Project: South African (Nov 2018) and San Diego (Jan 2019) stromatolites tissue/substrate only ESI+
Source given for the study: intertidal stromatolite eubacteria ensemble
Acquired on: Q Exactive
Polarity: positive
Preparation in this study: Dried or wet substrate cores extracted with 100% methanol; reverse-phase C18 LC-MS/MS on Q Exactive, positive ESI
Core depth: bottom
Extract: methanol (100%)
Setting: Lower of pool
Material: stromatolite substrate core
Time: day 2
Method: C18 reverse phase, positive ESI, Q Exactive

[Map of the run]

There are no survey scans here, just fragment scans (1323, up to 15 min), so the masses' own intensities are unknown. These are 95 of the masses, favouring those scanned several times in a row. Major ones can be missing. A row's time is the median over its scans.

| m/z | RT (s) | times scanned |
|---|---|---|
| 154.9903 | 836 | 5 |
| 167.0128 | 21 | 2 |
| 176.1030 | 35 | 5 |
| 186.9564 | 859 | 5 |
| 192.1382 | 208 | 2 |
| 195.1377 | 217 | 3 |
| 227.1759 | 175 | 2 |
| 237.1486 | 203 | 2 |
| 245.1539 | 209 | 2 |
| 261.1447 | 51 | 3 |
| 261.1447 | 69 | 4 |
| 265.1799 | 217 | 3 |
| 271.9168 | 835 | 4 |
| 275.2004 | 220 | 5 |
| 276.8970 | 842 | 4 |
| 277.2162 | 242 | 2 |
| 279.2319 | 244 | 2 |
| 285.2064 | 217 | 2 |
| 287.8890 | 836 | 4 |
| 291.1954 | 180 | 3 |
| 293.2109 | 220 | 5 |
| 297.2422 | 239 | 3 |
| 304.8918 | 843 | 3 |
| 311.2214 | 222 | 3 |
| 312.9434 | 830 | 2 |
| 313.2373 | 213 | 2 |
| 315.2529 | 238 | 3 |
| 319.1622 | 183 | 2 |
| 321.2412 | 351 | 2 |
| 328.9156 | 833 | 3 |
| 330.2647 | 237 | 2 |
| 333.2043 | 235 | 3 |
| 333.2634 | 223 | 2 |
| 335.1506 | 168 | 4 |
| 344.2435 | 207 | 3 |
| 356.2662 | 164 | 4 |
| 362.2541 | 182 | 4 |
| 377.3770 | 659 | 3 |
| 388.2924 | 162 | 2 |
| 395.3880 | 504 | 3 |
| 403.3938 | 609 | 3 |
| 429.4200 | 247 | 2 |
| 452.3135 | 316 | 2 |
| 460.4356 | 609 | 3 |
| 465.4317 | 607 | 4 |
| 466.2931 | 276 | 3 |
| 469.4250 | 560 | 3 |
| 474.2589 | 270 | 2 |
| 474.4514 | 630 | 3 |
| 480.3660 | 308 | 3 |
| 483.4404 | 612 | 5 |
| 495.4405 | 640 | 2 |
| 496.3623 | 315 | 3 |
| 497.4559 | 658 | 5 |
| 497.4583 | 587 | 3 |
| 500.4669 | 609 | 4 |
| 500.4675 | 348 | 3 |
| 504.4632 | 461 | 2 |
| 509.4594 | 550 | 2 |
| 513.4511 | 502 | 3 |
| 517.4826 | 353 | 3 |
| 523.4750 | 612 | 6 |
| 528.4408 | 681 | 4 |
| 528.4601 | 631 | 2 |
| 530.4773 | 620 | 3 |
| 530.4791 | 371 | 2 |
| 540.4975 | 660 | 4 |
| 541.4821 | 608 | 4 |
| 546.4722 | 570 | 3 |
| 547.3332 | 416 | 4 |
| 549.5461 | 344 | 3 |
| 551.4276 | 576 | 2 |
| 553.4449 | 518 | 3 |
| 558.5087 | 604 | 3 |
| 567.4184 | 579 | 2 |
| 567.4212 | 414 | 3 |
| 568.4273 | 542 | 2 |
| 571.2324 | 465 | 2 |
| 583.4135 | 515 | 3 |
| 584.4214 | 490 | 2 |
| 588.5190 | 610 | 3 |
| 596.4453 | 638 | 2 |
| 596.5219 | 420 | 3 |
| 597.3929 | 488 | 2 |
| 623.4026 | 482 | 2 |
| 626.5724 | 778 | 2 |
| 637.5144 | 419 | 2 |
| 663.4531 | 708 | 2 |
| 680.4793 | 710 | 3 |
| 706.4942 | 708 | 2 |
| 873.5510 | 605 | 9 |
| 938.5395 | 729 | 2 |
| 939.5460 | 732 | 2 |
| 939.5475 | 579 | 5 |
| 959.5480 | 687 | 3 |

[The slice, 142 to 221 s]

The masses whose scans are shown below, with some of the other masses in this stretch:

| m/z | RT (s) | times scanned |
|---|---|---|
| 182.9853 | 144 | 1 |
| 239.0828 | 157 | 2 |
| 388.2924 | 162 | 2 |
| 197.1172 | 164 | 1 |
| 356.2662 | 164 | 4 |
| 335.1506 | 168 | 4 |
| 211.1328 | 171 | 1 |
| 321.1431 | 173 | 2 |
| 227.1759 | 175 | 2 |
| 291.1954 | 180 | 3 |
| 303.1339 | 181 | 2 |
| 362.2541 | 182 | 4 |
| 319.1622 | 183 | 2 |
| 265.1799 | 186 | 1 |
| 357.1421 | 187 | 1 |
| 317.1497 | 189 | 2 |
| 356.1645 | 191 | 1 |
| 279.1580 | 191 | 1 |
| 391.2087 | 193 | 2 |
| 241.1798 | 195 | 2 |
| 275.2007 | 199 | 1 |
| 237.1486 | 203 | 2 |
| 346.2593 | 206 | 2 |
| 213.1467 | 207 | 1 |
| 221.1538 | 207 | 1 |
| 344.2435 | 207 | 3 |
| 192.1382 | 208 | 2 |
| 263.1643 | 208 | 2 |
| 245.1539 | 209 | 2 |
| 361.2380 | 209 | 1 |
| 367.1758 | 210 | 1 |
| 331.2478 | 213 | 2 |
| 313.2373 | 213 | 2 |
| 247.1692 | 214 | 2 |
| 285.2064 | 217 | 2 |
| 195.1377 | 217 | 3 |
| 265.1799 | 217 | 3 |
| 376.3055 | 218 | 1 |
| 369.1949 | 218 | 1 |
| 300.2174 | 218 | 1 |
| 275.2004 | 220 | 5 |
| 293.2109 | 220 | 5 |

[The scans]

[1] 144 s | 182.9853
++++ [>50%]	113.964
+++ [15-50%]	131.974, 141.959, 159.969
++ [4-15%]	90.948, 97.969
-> Likely inorganic or metal-containing ion. Estimated probability 0.80.

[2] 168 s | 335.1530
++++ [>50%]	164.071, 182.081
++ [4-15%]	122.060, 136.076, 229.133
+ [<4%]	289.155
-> Small ions: 136.076 C8H10NO+, 122.060 C7H8NO+.

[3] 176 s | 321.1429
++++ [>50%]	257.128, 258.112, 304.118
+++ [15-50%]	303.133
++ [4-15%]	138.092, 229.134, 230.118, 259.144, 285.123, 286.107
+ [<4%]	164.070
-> Composition C16H21N2O5+; not identified further. Estimated probability 1.00.
Assigned peaks: 138.092 = C8H12NO+; 229.134 = C14H17N2O+ loss of C2H4O4; 230.118 = C14H16NO2+ loss of C2H5NO3; 257.128 = C15H17N2O2+ loss of CH2O2 + H2O; 258.112 = C15H16NO3+ loss of CH5NO2; 259.144 = C15H19N2O2+ loss of CH2O3; 285.123 = C16H17N2O3+ loss of 2 H2O; 286.107 = C16H16NO4+ loss of H2O + NH3; 303.133 = C16H19N2O4+ loss of H2O; 304.118 = C16H18NO5+ loss of NH3

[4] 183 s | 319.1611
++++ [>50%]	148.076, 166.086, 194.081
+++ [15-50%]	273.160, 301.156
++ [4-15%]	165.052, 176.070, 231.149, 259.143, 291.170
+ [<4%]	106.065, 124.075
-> Ranked ion formulas (unconfirmed): C12H23N4O6+, score 0.57. Top candidate: [M+H]+ of C12H22N4O6. Under C12H23N4O6+: peaks explained: 194.081 C10H12NO3+, 176.070 C10H10NO2+, 166.086 C9H12NO2+, 148.076 C9H10NO+.

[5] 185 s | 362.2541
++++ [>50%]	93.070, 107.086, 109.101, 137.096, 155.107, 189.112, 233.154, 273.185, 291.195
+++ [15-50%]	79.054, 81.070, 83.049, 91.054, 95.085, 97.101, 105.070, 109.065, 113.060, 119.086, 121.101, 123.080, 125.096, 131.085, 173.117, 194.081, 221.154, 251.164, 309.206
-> Composition C18H36NO6+; not identified further. Estimated probability 1.00. Class: Fatty Acyls.
Assigned peaks: 79.054 = C6H7+; 81.070 = C6H9+; 83.049 = C5H7O+; 91.054 = C7H7+; 93.070 = C7H9+; 95.085 = C7H11+; 97.101 = C7H13+; 105.070 = C8H9+; 107.086 = C8H11+; 109.065 = C7H9O+; 109.101 = C8H13+; 113.060 = C6H9O2+; 119.086 = C9H11+; 123.080 = C8H11O+; 125.096 = C8H13O+; 131.085 = C10H11+; 137.096 = C9H13O+; 155.107 = C9H15O2+; 173.117 = C9H17O3+; 189.112 = C9H17O4+; 194.081 = C10H12NO3+; 233.154 = C15H21O2+; 251.164 = C15H23O3+; 273.185 = C18H25O2+; 291.195 = C18H27O3+; 309.206 = C18H29O4+ loss of 2 H2O + NH3

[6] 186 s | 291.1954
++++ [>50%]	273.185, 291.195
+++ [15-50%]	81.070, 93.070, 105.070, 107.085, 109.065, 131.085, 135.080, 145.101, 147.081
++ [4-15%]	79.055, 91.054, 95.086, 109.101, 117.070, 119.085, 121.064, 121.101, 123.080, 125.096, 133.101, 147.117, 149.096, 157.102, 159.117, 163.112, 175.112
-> Composition C18H27O3+; not identified further. Estimated probability 1.00.
Assigned peaks: 79.055 = C6H7+; 81.070 = C6H9+; 91.054 = C7H7+; 93.070 = C7H9+; 95.086 = C7H11+; 105.070 = C8H9+; 107.085 = C8H11+; 109.065 = C7H9O+; 109.101 = C8H13+; 117.070 = C9H9+; 119.085 = C9H11+; 121.064 = C8H9O+; 123.080 = C8H11O+; 125.096 = C8H13O+; 131.085 = C10H11+; 133.101 = C10H13+; 135.080 = C9H11O+; 145.101 = C11H13+; 147.081 = C10H11O+; 147.117 = C11H15+; 149.096 = C10H13O+; 157.102 = C12H13+; 159.117 = C12H15+; 163.112 = C11H15O+; 175.112 = C12H15O+; 273.185 = C18H25O2+ loss of H2O; 291.195 = C18H27O3+ (precursor)

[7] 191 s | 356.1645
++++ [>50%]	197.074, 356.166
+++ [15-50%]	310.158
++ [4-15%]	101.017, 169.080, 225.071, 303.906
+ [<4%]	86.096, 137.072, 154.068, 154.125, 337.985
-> Neutral losses: CH2O2 to 310.158. Ranked ion formulas (unconfirmed): C16H26N3O4S+, score 0.18.

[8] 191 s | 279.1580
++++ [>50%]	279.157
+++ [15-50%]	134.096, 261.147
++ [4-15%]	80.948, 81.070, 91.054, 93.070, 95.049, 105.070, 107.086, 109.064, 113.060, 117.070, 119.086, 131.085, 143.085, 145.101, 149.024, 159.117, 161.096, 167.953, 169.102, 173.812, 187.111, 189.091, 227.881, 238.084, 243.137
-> Neutral losses: H2O to 261.147, 2 H2O to 243.137. Ranked ion formulas (unconfirmed): C10H24N4O3P+, score 0.57. Top candidate: [M+H]+ of C10H23N4O3P. Under C10H24N4O3P+: peaks explained: 134.096 C9H12N+, 107.086 C8H11+, 105.070 C8H9+, 93.070 C7H9+, 91.054 C7H7+, 81.070 C6H9+.

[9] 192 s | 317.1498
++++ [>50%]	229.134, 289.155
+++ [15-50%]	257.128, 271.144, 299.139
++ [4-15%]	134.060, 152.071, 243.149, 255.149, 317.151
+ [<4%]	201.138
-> Ion C17H21N2O4+, likely [M+H]+ of C17H20N2O4; structure open. Estimated probability 0.86. Class: Tetrapyrroles and derivatives.
Assigned peaks: 134.060 = C8H8NO+; 152.071 = C8H10NO2+; 229.134 = C14H17N2O+ loss of C3H4O3; 243.149 = C15H19N2O+ loss of C2H2O3; 255.149 = C16H19N2O+ loss of CH2O3; 257.128 = C15H17N2O2+ loss of C2H4O2; 271.144 = C16H19N2O2+ loss of CH2O2; 289.155 = C16H21N2O3+ loss of CO; 299.139 = C17H19N2O3+ loss of H2O; 317.151 = C17H21N2O4+ (precursor)
Chance of each structure for C17H20N2O4 [M+H]+: CCC1=C(C)C(=O)NC1=Cc1[nH]c(C=O)c(CCC(=O)O)c1C (in silico) (11%); CCC1=C(C)C(=Cc2[nH]c(C=O)c(CCC(=O)O)c2C)NC1=O (in silico) (5%); something else (84%)

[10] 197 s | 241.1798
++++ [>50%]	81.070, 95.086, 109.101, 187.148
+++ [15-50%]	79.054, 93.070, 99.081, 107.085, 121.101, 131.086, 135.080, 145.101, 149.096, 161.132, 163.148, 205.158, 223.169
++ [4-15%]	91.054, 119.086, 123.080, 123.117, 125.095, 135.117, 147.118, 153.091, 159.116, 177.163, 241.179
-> Composition C14H25O3+; not identified further. Estimated probability 1.00.
Assigned peaks: 79.054 = C6H7+; 81.070 = C6H9+; 91.054 = C7H7+; 93.070 = C7H9+; 95.086 = C7H11+; 99.081 = C6H11O+; 107.085 = C8H11+; 109.101 = C8H13+; 119.086 = C9H11+; 123.080 = C8H11O+; 123.117 = C9H15+; 125.095 = C8H13O+; 131.086 = C10H11+; 135.117 = C10H15+; 145.101 = C11H13+; 147.118 = C11H15+; 153.091 = C9H13O2+ loss of C5H12O; 159.116 = C12H15+; 161.132 = C12H17+; 163.148 = C12H19+ loss of C2H6O3; 177.163 = C13H21+ loss of CH2O2 + H2O; 187.148 = C14H19+ loss of 3 H2O; 205.158 = C14H21O+ loss of 2 H2O; 223.169 = C14H23O2+ loss of H2O; 241.179 = C14H25O3+ (precursor)

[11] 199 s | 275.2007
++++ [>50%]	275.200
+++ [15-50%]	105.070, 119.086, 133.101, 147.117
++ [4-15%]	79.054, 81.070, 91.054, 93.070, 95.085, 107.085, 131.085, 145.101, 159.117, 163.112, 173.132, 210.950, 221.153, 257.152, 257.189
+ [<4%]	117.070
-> Composition C18H27O2+; not identified further. Estimated probability 1.00. Class: Fatty Acyls.
Assigned peaks: 79.054 = C6H7+; 81.070 = C6H9+; 91.054 = C7H7+; 93.070 = C7H9+; 95.085 = C7H11+; 105.070 = C8H9+; 107.085 = C8H11+; 117.070 = C9H9+; 119.086 = C9H11+; 131.085 = C10H11+; 133.101 = C10H13+; 145.101 = C11H13+; 147.117 = C11H15+; 159.117 = C12H15+; 163.112 = C11H15O+; 173.132 = C13H17+; 221.153 = C14H21O2+ loss of C4H6; 257.189 = C18H25O+ loss of H2O; 275.200 = C18H27O2+ (precursor)

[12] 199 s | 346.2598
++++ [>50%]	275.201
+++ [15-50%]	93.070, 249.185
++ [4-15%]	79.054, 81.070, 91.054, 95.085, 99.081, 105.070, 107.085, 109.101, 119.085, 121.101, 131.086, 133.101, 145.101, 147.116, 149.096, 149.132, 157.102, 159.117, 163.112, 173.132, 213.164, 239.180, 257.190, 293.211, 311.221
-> Ion C18H36NO5+, likely [M+NH4]+ of C18H32O5; structure open. Estimated probability 0.90. Class: Fatty Acyls.
Assigned peaks: 79.054 = C6H7+; 81.070 = C6H9+; 91.054 = C7H7+; 93.070 = C7H9+; 95.085 = C7H11+; 99.081 = C6H11O+; 105.070 = C8H9+; 107.085 = C8H11+; 109.101 = C8H13+; 119.085 = C9H11+; 131.086 = C10H11+; 133.101 = C10H13+; 145.101 = C11H13+; 147.116 = C11H15+; 149.096 = C10H13O+; 149.132 = C11H17+; 157.102 = C12H13+; 159.117 = C12H15+; 163.112 = C11H15O+; 173.132 = C13H17+; 213.164 = C16H21+; 249.185 = C16H25O2+; 257.190 = C18H25O+; 275.201 = C18H27O2+; 293.211 = C18H29O3+ loss of 2 H2O + NH3; 311.221 = C18H31O4+ loss of H2O + NH3

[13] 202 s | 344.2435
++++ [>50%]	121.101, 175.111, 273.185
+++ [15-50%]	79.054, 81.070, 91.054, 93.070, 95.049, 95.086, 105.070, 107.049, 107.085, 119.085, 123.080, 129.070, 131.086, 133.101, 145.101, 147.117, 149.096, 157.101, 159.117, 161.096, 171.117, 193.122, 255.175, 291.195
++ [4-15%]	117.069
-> Ion C18H34NO5+, likely [M+NH4]+ of C18H30O5; structure open. Estimated probability 0.93.
Assigned peaks: 79.054 = C6H7+; 81.070 = C6H9+; 91.054 = C7H7+; 93.070 = C7H9+; 95.049 = C6H7O+; 95.086 = C7H11+; 105.070 = C8H9+; 107.049 = C7H7O+; 107.085 = C8H11+; 117.069 = C9H9+; 119.085 = C9H11+; 123.080 = C8H11O+; 129.070 = C10H9+; 131.086 = C10H11+; 133.101 = C10H13+; 145.101 = C11H13+; 147.117 = C11H15+; 149.096 = C10H13O+; 157.101 = C12H13+; 159.117 = C12H15+; 161.096 = C11H13O+; 171.117 = C13H15+; 175.111 = C12H15O+; 255.175 = C18H23O+; 273.185 = C18H25O2+; 291.195 = C18H27O3+ loss of 2 H2O + NH3

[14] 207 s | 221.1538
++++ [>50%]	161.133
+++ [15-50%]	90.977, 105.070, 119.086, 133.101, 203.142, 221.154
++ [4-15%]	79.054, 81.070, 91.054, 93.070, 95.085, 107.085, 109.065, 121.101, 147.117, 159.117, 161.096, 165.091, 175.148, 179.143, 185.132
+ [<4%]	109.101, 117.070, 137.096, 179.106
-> Composition C14H21O2+; not identified further. Estimated probability 1.00.
Assigned peaks: 79.054 = C6H7+; 81.070 = C6H9+; 91.054 = C7H7+; 93.070 = C7H9+; 95.085 = C7H11+; 105.070 = C8H9+; 107.085 = C8H11+; 109.065 = C7H9O+; 119.086 = C9H11+; 133.101 = C10H13+ loss of C4H8O2; 147.117 = C11H15+ loss of C3H6O2; 159.117 = C12H15+ loss of C2H6O2; 161.096 = C11H13O+ loss of C3H8O; 161.133 = C12H17+ loss of C2H4O2; 165.091 = C10H13O2+ loss of C4H8; 175.148 = C13H19+ loss of CH2O2; 179.143 = C12H19O+ loss of C2H2O; 185.132 = C14H17+ loss of 2 H2O; 203.142 = C14H19O+ loss of H2O; 221.154 = C14H21O2+ (precursor)

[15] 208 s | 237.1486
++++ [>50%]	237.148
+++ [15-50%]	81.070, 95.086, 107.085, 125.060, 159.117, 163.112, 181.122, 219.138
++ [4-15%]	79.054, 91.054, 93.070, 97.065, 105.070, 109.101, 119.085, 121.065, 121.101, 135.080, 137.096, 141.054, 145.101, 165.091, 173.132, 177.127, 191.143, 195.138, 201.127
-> Composition C14H21O3+; not identified further. Estimated probability 1.00.
Assigned peaks: 79.054 = C6H7+; 81.070 = C6H9+; 91.054 = C7H7+; 93.070 = C7H9+; 95.086 = C7H11+; 97.065 = C6H9O+; 105.070 = C8H9+; 107.085 = C8H11+; 109.101 = C8H13+; 119.085 = C9H11+; 121.065 = C8H9O+; 125.060 = C7H9O2+; 135.080 = C9H11O+; 137.096 = C9H13O+; 141.054 = C7H9O3+ loss of C7H12; 145.101 = C11H13+ loss of C3H8O3; 159.117 = C12H15+ loss of C2H6O3; 163.112 = C11H15O+ loss of C3H6O2; 165.091 = C10H13O2+ loss of C4H8O; 173.132 = C13H17+ loss of CH2O2 + H2O; 177.127 = C12H17O+ loss of C2H4O2; 181.122 = C11H17O2+ loss of C3H4O; 191.143 = C13H19O+ loss of CH2O2; 195.138 = C12H19O2+ loss of C2H2O; 201.127 = C14H17O+ loss of 2 H2O; 219.138 = C14H19O2+ loss of H2O; 237.148 = C14H21O3+ (precursor)

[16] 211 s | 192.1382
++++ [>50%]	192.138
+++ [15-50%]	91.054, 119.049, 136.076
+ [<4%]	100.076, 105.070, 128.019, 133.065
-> Ion C12H18NO+, likely [M+H]+ of C12H17NO; structure open. Estimated probability 0.97.
Assigned peaks: 91.054 = C7H7+; 100.076 = C5H10NO+ loss of C7H8; 105.070 = C8H9+ loss of C4H9NO; 119.049 = C8H7O+ loss of C4H11N; 133.065 = C9H9O+ loss of C3H9N; 136.076 = C8H10NO+ loss of C4H8; 192.138 = C12H18NO+ (precursor)

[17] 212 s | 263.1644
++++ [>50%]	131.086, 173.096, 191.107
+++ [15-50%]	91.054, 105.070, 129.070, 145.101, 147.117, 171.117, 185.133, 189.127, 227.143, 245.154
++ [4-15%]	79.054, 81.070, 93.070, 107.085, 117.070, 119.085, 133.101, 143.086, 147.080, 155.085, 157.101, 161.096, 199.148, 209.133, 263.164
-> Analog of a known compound (CC12CC(O)C(O)CC1CCC1=C2CC(=O)C2(C)CC(=O)CC12); mass difference -56.0262, -C3H4O. So [M+H]+ of C16H22O3. The link is tentative.
Assigned peaks: 79.054 = C6H7+; 81.070 = C6H9+; 91.054 = C7H7+; 93.070 = C7H9+; 105.070 = C8H9+; 107.085 = C8H11+; 117.070 = C9H9+; 119.085 = C9H11+; 129.070 = C10H9+; 131.086 = C10H11+; 133.101 = C10H13+; 143.086 = C11H11+; 145.101 = C11H13+; 157.101 = C12H13+; 161.096 = C11H13O+; 171.117 = C13H15+ loss of C3H8O3; 173.096 = C12H13O+ loss of C4H10O2; 185.133 = C14H17+ loss of C2H6O3; 191.107 = C12H15O2+ loss of C4H8O; 199.148 = C15H19+ loss of CH2O2 + H2O; 209.133 = C16H17+ loss of 3 H2O; 227.143 = C16H19O+ loss of 2 H2O; 245.154 = C16H21O2+ loss of H2O; 263.164 = C16H23O3+ (precursor)

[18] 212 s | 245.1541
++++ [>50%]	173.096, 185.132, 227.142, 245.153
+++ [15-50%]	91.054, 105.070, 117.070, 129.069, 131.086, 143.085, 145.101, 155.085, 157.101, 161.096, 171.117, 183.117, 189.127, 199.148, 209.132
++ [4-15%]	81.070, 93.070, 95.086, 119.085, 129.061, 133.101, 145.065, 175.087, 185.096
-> Comes out with scan 17, and the two masses fit one molecule, C16H22O3, as [M+H]+ there and [M+H-H2O]+ here. The ion is then C16H21O2+.
Assigned peaks: 81.070 = C6H9+; 91.054 = C7H7+; 93.070 = C7H9+; 95.086 = C7H11+; 105.070 = C8H9+; 117.070 = C9H9+; 119.085 = C9H11+; 129.069 = C10H9+; 131.086 = C10H11+; 133.101 = C10H13+; 143.085 = C11H11+; 145.065 = C10H9O+; 145.101 = C11H13+; 155.085 = C12H11+ loss of C4H10O2; 157.101 = C12H13+ loss of C4H8O2; 161.096 = C11H13O+ loss of C5H8O; 171.117 = C13H15+ loss of C3H6O2; 173.096 = C12H13O+ loss of C4H8O; 183.117 = C14H15+ loss of C2H6O2; 185.096 = C13H13O+ loss of C3H8O; 185.132 = C14H17+ loss of C2H4O2; 189.127 = C13H17O+ loss of C3H4O; 199.148 = C15H19+ loss of CH2O2; 209.132 = C16H17+ loss of 2 H2O; 227.142 = C16H19O+ loss of H2O; 245.153 = C16H21O2+ (precursor)

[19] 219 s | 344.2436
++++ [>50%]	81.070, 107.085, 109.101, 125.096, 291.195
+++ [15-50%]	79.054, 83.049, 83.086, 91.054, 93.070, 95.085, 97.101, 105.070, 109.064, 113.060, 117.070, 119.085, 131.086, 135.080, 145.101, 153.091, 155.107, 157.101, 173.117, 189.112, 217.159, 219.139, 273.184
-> Ion C18H34NO5+, likely [M+NH4]+ of C18H30O5; structure open. Estimated probability 0.99.
Assigned peaks: 79.054 = C6H7+; 81.070 = C6H9+; 83.049 = C5H7O+; 83.086 = C6H11+; 91.054 = C7H7+; 93.070 = C7H9+; 95.085 = C7H11+; 97.101 = C7H13+; 105.070 = C8H9+; 107.085 = C8H11+; 109.064 = C7H9O+; 109.101 = C8H13+; 113.060 = C6H9O2+; 117.070 = C9H9+; 119.085 = C9H11+; 125.096 = C8H13O+; 131.086 = C10H11+; 135.080 = C9H11O+; 145.101 = C11H13+; 153.091 = C9H13O2+; 155.107 = C9H15O2+; 157.101 = C12H13+; 173.117 = C9H17O3+; 189.112 = C9H17O4+; 217.159 = C15H21O+; 273.184 = C18H25O2+; 291.195 = C18H27O3+ loss of 2 H2O + NH3

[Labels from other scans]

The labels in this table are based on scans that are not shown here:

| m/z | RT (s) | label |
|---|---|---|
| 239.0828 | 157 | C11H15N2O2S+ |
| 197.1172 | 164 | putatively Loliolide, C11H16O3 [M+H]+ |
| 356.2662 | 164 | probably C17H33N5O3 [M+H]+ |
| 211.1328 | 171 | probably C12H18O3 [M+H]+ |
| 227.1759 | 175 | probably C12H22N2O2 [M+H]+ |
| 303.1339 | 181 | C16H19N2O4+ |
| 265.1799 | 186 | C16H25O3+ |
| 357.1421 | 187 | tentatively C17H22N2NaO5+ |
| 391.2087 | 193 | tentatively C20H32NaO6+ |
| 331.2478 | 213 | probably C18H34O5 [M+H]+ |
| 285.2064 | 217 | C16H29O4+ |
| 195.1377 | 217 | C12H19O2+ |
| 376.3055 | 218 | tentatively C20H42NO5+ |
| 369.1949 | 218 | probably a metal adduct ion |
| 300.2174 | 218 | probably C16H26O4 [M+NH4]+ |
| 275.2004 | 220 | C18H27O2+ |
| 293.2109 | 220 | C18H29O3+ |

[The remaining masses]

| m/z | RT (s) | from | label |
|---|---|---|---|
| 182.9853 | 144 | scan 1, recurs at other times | probably an inorganic or metal-containing ion (perhaps background, or a peak's tail) |
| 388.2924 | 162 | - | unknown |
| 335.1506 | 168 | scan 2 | unknown |
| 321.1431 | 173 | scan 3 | C16H21N2O5+ |
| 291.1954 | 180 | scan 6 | C18H27O3+ |
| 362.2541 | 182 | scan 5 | C18H36NO6+ |
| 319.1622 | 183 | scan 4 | unknown |
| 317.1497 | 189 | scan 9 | probably C17H20N2O4 [M+H]+ |
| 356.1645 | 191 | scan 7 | unknown |
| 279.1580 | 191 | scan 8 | unknown |
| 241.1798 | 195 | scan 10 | C14H25O3+ |
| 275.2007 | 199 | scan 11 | C18H27O2+ |
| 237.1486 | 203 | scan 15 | C14H21O3+ |
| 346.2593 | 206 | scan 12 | probably C18H32O5 [M+NH4]+ |
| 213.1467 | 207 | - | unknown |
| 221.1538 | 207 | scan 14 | C14H21O2+ |
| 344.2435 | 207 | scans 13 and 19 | probably C18H30O5 [M+NH4]+ |
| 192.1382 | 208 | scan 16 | probably C12H17NO [M+H]+ |
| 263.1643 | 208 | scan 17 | probably C16H22O3 [M+H]+ |
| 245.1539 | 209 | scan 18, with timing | probably [M+H-H2O]+ of the molecule that gives 263.1643 (C16H22O3) |
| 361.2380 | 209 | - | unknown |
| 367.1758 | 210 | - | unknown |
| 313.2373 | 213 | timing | probably [M+H-H2O]+ of the molecule that gives 331.2478 (C18H34O5) |
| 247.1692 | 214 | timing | probably [M+H-2H2O]+ of the molecule that gives 300.2174 (C16H26O4) |
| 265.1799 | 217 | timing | probably [M+H-H2O]+ of the molecule that gives 300.2174 (C16H26O4) |

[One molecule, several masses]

- At 208 s, 2 masses probably come from one molecule, C16H22O3: 263.1643 [M+H]+ and 245.1539 [M+H-H2O]+.
- At 213 s, 2 masses probably come from one molecule, C18H34O5: 331.2478 [M+H]+ and 313.2373 [M+H-H2O]+.
- At 218 s, 3 masses probably come from one molecule, C16H26O4: 300.2174 [M+NH4]+, 265.1799 [M+H-H2O]+ and 247.1692 [M+H-2H2O]+.